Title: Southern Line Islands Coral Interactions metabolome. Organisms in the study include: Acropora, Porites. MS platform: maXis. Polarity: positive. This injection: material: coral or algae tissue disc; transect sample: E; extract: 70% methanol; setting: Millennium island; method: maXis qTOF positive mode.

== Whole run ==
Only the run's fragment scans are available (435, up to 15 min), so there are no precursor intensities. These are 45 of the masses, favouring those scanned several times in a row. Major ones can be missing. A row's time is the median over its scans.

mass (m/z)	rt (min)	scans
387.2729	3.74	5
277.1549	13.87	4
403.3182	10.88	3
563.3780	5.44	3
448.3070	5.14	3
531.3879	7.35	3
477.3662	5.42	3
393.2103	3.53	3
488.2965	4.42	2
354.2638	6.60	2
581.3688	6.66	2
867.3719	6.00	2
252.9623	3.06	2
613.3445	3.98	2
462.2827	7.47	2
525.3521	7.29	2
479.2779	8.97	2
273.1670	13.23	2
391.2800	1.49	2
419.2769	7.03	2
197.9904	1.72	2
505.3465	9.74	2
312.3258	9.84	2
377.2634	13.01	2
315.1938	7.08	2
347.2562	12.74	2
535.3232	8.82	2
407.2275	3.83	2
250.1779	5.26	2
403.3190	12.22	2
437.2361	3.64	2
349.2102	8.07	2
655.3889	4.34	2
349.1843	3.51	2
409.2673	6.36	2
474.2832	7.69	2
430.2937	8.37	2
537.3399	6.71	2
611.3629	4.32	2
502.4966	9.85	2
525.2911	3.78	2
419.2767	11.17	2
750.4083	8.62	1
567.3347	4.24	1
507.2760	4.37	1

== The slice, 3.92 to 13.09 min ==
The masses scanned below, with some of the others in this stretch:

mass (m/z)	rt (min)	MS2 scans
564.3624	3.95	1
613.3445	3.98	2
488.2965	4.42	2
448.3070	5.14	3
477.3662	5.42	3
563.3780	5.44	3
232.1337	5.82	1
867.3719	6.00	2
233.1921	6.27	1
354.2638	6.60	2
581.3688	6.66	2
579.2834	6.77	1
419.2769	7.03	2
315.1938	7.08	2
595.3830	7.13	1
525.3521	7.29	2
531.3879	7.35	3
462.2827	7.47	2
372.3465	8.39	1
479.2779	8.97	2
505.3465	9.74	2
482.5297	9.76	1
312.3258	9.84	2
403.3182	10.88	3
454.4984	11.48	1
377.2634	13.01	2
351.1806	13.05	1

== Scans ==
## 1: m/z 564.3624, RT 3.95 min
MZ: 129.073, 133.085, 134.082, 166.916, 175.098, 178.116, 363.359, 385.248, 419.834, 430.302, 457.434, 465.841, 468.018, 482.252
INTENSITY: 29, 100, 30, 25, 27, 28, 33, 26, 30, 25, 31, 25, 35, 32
Best ion formula, uncertain: C24H54NO13+. Much of the strong signal is not assigned to this ion.

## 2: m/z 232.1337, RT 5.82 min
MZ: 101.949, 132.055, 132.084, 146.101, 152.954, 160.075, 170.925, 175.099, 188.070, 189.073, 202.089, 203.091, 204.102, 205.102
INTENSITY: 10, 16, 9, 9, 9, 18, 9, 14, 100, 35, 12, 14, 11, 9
The ion is C14H18NO2+. Estimated probability 0.98.
Ranked candidates for C14H17NO2 [M+H]+:
7-Diethylamino-4-methylcoumarin, CCN(CC)c1ccc2c(C)cc(=O)oc2c1 34%
7-(diethylamino)-3-methylchromen-2-one, CCN(CC)c1ccc2cc(C)c(=O)oc2c1 3%
none of these 63%
Peak formulas, by exact mass:
160.075 = C10H10NO+
188.070 = C11H10NO2+
204.102 = C12H14NO2+

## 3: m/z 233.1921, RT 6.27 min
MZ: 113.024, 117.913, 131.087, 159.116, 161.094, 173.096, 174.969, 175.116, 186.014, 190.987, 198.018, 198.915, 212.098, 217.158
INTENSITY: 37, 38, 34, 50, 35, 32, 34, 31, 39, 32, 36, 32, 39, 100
Best ion formula, uncertain: C16H25O+. This scan alone may not settle the call. Much of the strong signal is not assigned to this ion.

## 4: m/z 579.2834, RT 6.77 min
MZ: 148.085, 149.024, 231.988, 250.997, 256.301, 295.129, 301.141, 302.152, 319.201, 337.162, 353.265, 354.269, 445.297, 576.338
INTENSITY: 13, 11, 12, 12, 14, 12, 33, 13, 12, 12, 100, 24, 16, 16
Tentatively the lipid SQMG 16:0 (C25H48O11S, [M+Na]+). This scan alone may not settle the call. Estimated probability 0.65.
Peak formulas, by exact mass:
149.024 = C8H5O3+

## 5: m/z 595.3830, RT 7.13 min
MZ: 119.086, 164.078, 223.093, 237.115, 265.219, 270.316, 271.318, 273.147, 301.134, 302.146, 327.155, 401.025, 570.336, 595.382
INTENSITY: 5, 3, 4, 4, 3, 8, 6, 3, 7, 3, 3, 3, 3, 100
Best ion formula, uncertain: C31H56NaO9+. Another ion of the same compound would help confirm this.

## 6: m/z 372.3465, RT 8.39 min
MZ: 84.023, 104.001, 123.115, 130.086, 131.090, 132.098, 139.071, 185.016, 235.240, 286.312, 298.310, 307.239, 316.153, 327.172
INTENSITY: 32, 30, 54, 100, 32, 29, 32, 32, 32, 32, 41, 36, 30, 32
Best ion formula, uncertain: C22H46NO3+. Much of the strong signal is not assigned to this ion.

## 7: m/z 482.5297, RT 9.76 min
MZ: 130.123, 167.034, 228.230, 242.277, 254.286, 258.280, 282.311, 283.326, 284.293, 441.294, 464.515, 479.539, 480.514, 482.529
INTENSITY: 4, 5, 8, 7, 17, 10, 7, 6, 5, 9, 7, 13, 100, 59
Best ion formula, uncertain: C32H68NO+. This scan alone may not settle the call.

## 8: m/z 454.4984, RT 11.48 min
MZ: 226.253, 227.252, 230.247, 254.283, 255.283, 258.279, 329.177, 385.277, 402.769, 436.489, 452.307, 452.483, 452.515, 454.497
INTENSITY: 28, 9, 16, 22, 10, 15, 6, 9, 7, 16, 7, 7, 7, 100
Best ion formula, uncertain: C30H64NO+.

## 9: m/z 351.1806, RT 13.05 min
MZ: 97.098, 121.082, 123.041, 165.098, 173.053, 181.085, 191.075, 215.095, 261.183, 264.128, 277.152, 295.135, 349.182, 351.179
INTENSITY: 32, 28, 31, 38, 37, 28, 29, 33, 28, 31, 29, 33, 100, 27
Best ion formula, uncertain: C17H28NaO6+. The call may need more than this one scan. Much of the strong signal is not assigned to this ion.

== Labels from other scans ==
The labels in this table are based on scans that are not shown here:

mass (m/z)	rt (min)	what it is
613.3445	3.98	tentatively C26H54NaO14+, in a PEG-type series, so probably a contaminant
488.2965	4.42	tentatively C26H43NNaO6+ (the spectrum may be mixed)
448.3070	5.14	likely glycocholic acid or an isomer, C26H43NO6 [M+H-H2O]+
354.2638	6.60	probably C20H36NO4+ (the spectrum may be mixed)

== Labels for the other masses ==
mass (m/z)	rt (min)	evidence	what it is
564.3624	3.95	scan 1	tentatively C24H54NO13+ (the spectrum may be mixed)
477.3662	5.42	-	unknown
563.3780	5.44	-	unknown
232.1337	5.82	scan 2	C14H18NO2+
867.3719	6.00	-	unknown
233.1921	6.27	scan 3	tentatively C16H25O+ (the spectrum may be mixed)
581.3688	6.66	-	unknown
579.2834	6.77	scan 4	tentatively SQMG 16:0, C25H48O11S [M+Na]+
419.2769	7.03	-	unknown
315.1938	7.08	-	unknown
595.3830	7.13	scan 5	tentatively C31H56NaO9+
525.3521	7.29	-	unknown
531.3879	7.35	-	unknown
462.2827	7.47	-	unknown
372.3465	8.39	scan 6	tentatively C22H46NO3+ (the spectrum may be mixed)
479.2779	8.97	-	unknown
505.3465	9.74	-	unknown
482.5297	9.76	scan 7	tentatively C32H68NO+
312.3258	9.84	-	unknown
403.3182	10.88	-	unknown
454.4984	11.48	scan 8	tentatively C30H64NO+
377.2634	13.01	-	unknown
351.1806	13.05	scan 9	tentatively C17H28NaO6+ (the spectrum may be mixed)